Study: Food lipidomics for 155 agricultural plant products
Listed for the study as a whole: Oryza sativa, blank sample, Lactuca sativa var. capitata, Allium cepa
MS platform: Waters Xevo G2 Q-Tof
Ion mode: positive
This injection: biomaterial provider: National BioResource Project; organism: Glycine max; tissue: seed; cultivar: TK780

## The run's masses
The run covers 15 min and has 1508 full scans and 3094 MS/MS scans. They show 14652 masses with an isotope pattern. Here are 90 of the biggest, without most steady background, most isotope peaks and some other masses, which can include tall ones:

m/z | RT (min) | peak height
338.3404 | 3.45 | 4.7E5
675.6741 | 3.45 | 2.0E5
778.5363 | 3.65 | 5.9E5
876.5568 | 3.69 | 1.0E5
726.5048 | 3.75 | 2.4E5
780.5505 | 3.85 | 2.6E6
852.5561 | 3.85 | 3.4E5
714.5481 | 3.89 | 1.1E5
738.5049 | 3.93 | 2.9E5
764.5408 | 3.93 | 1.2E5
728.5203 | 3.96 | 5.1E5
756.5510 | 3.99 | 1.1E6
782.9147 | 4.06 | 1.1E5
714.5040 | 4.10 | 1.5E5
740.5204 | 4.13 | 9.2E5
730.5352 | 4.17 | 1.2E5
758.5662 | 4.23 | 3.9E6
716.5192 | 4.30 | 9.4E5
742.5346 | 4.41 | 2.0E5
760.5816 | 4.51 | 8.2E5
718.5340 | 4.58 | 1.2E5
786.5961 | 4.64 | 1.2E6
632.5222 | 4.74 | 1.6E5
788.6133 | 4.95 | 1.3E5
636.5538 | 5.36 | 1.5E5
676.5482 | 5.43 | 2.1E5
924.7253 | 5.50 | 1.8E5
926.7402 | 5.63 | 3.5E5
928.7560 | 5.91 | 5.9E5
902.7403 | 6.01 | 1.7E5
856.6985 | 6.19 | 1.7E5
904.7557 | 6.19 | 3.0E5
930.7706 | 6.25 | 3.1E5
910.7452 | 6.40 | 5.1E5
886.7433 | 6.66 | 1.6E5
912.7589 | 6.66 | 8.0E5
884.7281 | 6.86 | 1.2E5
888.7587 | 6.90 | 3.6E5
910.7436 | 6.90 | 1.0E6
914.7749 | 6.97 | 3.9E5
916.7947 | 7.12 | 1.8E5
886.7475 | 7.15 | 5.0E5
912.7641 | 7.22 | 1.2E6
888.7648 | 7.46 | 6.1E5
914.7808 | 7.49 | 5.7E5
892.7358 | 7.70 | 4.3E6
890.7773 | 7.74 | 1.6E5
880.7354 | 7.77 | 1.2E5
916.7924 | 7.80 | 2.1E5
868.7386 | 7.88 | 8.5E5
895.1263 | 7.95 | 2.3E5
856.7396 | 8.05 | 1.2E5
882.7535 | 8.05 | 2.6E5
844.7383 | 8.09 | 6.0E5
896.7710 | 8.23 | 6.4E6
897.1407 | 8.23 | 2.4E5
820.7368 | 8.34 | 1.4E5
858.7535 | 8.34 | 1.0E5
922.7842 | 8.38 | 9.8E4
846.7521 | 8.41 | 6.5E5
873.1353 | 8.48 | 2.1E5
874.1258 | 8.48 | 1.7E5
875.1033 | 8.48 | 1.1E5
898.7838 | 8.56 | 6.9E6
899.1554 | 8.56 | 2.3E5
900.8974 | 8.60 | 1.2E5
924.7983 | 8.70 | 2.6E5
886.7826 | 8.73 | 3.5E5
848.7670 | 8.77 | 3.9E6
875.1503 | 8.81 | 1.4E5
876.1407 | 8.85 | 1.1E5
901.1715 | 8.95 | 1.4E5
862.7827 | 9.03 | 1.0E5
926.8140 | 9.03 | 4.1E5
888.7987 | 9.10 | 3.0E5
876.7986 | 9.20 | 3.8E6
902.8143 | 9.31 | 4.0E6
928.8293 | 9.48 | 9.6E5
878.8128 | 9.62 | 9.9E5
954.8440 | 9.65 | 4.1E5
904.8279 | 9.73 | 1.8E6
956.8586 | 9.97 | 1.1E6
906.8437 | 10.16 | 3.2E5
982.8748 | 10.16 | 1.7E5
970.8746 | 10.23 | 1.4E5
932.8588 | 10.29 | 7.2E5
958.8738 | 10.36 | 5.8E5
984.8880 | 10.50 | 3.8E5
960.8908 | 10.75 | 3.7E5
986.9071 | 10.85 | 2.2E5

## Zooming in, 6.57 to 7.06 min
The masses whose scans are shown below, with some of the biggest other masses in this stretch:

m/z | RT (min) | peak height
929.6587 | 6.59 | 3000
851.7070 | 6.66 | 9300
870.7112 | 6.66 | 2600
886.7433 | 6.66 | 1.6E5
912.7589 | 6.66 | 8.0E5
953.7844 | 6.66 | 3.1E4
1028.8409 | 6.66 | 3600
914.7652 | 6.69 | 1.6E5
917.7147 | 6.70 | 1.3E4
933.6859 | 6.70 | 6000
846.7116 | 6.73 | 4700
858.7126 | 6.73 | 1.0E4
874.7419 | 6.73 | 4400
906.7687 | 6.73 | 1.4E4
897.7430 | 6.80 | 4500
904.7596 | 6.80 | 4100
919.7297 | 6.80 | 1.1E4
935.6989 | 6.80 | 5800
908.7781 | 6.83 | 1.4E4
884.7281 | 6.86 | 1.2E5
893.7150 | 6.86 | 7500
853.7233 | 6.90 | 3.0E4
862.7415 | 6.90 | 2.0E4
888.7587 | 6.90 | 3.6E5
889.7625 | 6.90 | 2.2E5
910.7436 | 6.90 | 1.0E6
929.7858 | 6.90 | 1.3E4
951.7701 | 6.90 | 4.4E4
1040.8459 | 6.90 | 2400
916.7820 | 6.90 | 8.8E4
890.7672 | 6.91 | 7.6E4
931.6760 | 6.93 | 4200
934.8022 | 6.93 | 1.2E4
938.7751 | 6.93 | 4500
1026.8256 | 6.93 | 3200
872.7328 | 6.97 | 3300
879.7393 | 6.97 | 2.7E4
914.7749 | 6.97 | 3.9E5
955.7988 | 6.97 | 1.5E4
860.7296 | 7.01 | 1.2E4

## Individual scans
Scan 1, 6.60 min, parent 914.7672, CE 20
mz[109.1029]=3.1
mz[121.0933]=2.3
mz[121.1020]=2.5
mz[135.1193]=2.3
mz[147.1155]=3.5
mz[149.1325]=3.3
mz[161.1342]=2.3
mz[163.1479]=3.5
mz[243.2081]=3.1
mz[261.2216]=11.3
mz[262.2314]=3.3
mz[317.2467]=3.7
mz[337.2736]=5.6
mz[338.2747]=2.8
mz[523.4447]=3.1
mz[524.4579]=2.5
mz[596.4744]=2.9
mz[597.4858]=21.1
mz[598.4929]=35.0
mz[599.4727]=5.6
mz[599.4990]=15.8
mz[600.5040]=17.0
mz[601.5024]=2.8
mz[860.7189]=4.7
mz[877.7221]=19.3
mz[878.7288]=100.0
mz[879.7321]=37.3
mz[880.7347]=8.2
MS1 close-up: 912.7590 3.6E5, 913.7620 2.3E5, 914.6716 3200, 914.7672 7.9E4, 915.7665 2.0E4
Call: Composition C57H102NO7+; not identified further. The selected precursor is its M+2 isotope peak.

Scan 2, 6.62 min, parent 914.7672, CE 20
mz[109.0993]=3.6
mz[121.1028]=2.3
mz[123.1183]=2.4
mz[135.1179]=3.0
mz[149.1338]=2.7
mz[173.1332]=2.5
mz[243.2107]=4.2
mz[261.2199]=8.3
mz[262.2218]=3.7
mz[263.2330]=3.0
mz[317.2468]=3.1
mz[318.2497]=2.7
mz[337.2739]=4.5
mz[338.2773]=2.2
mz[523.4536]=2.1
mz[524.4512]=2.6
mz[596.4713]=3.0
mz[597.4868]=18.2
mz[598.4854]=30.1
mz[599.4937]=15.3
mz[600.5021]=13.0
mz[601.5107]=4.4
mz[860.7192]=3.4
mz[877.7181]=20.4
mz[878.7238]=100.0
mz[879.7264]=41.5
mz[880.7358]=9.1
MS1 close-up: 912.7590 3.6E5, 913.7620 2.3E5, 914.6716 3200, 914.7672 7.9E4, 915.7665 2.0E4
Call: Composition C57H102NO7+; not identified further. The selected precursor is its M+2 isotope peak.

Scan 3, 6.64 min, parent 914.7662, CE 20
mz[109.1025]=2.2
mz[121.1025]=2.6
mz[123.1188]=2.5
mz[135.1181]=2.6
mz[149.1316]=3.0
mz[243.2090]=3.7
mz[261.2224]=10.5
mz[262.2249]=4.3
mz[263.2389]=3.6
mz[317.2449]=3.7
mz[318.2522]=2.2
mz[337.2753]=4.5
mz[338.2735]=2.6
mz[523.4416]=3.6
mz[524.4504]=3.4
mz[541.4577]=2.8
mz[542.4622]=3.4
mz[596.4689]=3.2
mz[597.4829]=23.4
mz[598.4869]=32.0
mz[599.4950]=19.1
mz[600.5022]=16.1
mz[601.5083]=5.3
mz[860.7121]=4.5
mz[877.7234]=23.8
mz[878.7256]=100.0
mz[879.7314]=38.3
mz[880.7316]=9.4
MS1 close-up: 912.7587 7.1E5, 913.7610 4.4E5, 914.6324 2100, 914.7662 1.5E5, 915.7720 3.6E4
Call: Best ion formula, uncertain: C57H102NO7+. The selected precursor is its M+2 isotope peak.

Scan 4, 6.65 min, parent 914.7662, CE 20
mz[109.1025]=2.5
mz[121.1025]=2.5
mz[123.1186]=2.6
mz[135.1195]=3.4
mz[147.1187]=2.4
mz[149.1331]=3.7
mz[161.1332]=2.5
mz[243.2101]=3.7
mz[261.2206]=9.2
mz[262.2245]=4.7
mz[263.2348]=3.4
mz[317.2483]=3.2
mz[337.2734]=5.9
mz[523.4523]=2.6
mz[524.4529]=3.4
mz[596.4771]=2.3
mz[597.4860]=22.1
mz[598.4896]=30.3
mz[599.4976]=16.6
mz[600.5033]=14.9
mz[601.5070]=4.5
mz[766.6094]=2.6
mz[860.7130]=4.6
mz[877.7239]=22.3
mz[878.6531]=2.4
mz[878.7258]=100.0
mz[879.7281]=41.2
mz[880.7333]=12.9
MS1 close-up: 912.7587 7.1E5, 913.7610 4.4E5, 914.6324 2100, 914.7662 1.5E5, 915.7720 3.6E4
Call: Composition C57H102NO7+; not identified further. Likely class: Glycerolipids. The selected precursor is its M+2 isotope peak.

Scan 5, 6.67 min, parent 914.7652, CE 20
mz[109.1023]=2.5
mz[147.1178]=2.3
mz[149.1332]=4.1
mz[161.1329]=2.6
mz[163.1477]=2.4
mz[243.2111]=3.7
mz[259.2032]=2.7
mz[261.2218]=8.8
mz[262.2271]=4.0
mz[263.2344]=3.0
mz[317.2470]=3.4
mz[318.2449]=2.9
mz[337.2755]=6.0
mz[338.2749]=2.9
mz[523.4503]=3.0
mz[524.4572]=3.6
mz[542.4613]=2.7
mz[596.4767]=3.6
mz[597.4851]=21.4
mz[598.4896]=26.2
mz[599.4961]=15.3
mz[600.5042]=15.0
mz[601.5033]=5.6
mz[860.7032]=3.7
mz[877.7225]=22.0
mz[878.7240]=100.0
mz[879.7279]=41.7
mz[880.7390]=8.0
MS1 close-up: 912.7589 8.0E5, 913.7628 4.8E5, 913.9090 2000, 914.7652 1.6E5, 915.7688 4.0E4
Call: Composition C57H102NO7+; not identified further. Likely class: Glycerolipids. The selected precursor is its M+2 isotope peak.

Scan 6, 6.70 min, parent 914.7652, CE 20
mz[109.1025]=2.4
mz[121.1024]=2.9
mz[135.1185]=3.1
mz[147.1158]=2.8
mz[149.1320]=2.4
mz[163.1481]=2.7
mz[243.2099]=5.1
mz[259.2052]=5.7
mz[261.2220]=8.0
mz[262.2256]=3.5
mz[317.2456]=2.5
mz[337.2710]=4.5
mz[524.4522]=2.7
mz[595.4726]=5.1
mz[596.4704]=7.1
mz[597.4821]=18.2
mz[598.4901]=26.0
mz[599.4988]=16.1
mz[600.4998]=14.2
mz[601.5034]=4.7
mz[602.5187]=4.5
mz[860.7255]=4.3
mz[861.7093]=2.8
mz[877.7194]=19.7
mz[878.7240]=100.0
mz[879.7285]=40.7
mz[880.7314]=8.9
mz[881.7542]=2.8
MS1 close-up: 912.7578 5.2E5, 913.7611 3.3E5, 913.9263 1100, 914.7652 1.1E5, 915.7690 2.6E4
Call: Composition C57H102NO7+; not identified further. Likely class: Glycerolipids. The selected precursor is its M+2 isotope peak.

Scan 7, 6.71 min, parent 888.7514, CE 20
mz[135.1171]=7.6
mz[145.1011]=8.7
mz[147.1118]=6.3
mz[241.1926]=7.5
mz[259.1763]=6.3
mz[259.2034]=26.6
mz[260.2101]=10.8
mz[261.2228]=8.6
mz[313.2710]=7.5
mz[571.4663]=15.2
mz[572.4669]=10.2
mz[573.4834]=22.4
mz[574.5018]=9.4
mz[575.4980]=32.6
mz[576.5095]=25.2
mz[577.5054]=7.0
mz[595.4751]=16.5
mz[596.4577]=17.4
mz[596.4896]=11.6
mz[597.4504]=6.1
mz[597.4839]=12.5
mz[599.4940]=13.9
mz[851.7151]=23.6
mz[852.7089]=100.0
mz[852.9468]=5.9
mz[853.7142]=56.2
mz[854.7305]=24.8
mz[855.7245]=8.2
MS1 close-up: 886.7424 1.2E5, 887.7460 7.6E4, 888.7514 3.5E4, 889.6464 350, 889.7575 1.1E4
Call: Best ion formula, uncertain: C55H100NO7+. The selected precursor is its M+2 isotope peak.

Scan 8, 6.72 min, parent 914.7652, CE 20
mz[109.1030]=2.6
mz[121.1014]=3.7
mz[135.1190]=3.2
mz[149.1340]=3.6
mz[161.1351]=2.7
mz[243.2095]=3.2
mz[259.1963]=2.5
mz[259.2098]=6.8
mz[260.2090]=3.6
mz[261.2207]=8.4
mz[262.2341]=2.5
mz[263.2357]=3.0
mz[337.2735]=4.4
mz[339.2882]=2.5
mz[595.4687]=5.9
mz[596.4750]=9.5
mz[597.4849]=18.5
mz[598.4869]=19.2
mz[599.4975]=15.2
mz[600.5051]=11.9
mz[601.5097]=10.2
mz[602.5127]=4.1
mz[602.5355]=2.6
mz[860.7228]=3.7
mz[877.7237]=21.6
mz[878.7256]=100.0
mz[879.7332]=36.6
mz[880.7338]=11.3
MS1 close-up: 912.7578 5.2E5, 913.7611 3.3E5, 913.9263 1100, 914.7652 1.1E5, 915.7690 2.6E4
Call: Best ion formula, uncertain: C57H102NO7+. Likely class: Glycerolipids. The selected precursor is its M+2 isotope peak.

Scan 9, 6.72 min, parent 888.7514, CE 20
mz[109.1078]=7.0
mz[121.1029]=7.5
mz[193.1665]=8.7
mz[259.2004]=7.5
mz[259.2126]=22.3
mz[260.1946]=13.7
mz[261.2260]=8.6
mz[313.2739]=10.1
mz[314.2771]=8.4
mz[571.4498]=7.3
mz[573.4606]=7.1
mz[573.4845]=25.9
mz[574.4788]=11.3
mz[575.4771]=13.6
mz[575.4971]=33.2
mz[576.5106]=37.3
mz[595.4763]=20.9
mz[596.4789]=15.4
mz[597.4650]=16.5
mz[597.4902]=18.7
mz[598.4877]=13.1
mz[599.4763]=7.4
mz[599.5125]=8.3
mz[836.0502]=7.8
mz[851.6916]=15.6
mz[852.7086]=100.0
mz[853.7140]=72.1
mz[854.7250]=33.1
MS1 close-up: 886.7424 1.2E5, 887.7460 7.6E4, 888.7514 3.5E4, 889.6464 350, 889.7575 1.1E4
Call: Best ion formula, uncertain: C55H100NO7+. The selected precursor is its M+2 isotope peak.

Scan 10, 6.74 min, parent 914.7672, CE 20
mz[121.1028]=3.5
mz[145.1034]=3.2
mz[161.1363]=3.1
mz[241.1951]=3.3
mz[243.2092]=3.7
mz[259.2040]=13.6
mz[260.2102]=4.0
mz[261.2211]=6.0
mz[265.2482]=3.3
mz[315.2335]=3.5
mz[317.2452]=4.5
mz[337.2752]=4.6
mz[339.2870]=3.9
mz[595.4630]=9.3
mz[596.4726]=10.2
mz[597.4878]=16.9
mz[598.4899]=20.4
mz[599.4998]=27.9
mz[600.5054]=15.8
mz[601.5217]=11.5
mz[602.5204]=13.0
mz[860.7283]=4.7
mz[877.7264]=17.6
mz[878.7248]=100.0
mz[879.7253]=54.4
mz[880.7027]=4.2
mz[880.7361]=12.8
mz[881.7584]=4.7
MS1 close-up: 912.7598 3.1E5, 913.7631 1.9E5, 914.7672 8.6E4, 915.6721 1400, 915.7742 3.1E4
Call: Composition C57H102NO7+; not identified further. The selected precursor is its M+2 isotope peak.

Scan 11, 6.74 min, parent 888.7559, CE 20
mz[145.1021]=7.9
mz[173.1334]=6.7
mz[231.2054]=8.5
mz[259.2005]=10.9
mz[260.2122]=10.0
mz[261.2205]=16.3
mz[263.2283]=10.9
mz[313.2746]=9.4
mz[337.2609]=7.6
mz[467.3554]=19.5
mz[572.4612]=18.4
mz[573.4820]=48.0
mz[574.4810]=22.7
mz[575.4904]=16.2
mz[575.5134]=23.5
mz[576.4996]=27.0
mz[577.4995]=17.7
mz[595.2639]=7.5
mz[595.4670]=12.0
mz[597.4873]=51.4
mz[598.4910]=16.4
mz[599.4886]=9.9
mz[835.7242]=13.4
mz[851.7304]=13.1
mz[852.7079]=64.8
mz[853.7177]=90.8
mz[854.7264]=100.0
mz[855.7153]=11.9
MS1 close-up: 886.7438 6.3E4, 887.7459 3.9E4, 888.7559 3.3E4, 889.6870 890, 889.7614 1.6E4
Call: Composition C55H102NO7+; not identified further. This scan alone may not settle the call.

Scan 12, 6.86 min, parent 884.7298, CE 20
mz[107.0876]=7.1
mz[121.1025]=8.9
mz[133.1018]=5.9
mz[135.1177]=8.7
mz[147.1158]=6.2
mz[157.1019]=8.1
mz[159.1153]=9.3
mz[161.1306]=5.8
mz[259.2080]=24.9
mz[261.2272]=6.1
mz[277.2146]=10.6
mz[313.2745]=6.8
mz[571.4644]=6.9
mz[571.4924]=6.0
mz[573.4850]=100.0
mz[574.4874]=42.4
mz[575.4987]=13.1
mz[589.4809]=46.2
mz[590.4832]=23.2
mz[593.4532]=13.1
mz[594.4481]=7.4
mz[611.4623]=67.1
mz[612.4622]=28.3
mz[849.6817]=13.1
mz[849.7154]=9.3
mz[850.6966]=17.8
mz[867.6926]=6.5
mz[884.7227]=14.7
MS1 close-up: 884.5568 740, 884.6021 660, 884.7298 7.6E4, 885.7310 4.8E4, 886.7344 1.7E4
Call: Composition C55H98NO7+; not identified further. Likely class: Glycerolipids.
Peaks: 133.1018: C10H13+ | 135.1177: C10H15+ | 147.1158: C11H15+ | 157.1019: C12H13+ | 277.2146: C18H29O2+ | 313.2745: C19H37O3+ | 571.4924: C34H67O6+ | 573.4850: C37H65O4+ | 589.4809: C37H65O5+ | 612.4622: C38H62NO5+ | 850.6966: C54H92NO6+

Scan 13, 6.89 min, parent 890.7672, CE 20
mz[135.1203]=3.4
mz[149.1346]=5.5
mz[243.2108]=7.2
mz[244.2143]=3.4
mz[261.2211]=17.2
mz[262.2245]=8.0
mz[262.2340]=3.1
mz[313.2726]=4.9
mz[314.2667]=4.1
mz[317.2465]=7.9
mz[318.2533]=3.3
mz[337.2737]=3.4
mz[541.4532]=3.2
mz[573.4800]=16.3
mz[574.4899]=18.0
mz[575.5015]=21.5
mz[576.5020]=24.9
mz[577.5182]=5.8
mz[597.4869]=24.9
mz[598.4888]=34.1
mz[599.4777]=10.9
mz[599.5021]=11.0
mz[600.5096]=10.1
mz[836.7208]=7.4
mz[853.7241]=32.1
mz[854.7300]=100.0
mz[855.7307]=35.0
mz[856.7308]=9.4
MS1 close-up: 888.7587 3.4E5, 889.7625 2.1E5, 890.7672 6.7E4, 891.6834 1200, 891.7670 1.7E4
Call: Best ion formula, uncertain: C55H102NO7+. The selected precursor is its M+2 isotope peak.

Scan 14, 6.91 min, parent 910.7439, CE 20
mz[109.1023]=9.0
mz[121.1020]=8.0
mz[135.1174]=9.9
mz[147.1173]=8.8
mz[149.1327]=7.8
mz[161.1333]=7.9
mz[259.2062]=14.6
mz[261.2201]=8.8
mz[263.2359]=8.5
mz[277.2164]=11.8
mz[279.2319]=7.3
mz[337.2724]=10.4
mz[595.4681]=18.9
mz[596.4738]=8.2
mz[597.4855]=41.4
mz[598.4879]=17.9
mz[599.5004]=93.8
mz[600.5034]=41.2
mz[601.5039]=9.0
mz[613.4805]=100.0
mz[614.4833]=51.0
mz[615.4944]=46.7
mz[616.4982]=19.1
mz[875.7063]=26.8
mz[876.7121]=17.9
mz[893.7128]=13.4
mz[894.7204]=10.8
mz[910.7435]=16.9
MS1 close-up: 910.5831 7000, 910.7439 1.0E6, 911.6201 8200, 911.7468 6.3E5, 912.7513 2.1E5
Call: Best ion formula, uncertain: C55H101NNaO7+. This ion alone may not settle the call.
Peaks: 121.1020: C9H13+ | 135.1174: C10H15+ | 147.1173: C11H15+ | 149.1327: C11H17+ | 161.1333: C12H17+ | 259.2062: C18H27O+ | 277.2164: C18H29O2+ | 279.2319: C18H31O2+ | 595.4681: C37H64NaO4+ | 894.7204: C54H97NNaO7+ loss of CH4 | 910.7435: precursor

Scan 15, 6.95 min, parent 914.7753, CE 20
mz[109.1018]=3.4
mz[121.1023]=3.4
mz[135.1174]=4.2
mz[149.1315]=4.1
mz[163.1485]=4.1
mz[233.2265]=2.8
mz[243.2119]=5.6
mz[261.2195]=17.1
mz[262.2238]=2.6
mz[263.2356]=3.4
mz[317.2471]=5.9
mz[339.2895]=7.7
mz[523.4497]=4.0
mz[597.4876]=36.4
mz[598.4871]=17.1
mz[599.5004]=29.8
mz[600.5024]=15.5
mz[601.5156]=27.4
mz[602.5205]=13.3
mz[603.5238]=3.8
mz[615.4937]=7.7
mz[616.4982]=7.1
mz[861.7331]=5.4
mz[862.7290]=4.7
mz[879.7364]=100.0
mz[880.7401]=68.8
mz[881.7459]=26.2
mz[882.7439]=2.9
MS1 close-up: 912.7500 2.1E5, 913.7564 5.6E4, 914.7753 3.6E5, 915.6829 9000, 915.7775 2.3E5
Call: Composition C57H104NO7+; not identified further. Likely class: Glycerolipids.
Peaks: 135.1174: C10H15+ | 149.1315: C11H17+ | 163.1485: C12H19+ | 243.2119: C18H27+ | 317.2471: C21H33O2+ | 339.2895: C21H39O3+ | 523.4497: C36H59O2+ | 597.4876: C39H65O4+ | 599.5004: C39H67O4+ | 600.5024: C38H66NO4+ | 601.5156: C39H69O4+ | 861.7331: C57H97O5+ loss of 2 H2O + NH3 | 862.7290: C56H96NO5+ | 880.7401: C56H98NO6+

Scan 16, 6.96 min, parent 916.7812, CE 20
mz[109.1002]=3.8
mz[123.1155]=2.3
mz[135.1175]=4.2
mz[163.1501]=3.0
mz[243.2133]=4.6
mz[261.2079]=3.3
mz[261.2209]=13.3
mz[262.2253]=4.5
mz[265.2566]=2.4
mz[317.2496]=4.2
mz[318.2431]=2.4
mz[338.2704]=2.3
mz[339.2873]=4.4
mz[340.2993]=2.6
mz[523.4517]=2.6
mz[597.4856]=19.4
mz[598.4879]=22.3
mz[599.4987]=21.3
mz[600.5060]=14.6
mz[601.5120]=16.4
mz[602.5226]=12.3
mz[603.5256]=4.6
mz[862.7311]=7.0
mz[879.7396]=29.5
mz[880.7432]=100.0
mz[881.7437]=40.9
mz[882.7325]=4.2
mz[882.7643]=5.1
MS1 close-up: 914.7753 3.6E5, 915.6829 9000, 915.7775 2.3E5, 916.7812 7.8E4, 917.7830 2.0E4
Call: Composition C57H104NO7+; not identified further. Likely class: Glycerolipids. The selected precursor is its M+2 isotope peak.

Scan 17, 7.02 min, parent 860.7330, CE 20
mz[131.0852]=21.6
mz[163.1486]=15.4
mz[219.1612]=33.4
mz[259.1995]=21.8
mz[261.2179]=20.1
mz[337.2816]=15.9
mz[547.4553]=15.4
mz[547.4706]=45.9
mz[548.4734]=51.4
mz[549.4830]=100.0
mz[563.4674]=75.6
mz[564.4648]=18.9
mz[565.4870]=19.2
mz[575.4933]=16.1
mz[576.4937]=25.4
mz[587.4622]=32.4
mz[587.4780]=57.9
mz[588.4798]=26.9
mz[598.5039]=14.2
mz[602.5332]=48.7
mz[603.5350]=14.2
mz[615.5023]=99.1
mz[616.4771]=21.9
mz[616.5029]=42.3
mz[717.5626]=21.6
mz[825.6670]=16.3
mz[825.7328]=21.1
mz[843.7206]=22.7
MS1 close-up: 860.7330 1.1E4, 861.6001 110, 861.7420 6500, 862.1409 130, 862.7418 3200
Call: Best ion formula, uncertain: C53H98NO7+. This scan alone may not settle the call.
Peaks: 131.0852: C10H11+ | 163.1486: C12H19+ | 219.1612: C14H21NO+• | 547.4553: C31H63O7+ | 547.4706: C35H63O4+ | 563.4674: C35H63O5+ | 564.4648: C34H62NO5+ | 575.4933: C36H65NO4+• | 598.5039: C35H68NO6+ | 602.5332: C35H72NO6+ | 615.5023: C39H67O5+ | 717.5626: C44H77O7+

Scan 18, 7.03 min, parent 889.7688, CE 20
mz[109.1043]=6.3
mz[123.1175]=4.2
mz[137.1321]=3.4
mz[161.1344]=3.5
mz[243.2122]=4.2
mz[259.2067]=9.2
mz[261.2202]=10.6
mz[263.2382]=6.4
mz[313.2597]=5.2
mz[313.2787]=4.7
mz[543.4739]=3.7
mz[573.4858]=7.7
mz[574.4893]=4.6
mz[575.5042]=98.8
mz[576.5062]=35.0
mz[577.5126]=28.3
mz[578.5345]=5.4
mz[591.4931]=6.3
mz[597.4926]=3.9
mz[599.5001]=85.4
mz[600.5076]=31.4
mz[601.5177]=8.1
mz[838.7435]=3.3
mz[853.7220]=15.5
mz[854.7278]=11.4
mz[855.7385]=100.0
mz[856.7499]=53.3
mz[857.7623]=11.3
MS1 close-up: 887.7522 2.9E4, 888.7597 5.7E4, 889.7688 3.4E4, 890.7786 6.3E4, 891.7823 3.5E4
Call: Best ion formula, uncertain: C55H102NO7+. The selected precursor is its M+1 isotope peak.

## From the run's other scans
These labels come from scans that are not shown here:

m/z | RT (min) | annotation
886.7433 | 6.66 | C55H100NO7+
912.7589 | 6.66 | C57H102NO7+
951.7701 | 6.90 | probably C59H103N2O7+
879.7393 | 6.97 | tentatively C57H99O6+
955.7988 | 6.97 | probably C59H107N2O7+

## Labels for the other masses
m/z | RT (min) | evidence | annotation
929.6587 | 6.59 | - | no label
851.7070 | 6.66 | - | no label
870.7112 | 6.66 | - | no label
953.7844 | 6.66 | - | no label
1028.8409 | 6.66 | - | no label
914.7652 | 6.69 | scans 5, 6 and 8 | perhaps an isotope peak of C57H102NO7+
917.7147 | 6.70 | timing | probably [M+Na]+ of the molecule that gives 912.7589 (C57H98O7)
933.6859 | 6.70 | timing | probably [M+K]+ of the molecule that gives 912.7589 (C57H98O7)
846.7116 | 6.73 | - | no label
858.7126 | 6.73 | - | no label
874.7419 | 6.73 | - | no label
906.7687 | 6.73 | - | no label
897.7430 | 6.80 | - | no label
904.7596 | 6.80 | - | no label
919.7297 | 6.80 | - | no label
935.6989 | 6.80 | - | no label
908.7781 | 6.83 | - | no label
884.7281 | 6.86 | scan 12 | C55H98NO7+
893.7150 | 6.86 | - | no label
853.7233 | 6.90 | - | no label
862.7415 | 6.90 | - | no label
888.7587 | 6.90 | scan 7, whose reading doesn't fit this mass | no label
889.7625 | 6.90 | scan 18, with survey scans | probably an isotope peak of 888.7587
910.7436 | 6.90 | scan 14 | tentatively C55H101NNaO7+
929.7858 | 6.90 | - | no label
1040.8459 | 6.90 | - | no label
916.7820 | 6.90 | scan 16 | perhaps an isotope peak of C57H104NO7+
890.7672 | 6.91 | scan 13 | perhaps an isotope peak of C55H102NO7+
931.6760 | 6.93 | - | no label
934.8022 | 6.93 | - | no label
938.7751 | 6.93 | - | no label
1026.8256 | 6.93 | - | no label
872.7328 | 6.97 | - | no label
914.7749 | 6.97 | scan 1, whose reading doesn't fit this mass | no label
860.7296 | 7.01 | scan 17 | tentatively C53H98NO7+

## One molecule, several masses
- At 6.66 min, 3 masses probably come from one molecule, C57H98O7: 912.7589 [M+NH4]+, 917.7147 [M+Na]+ and 933.6859 [M+K]+.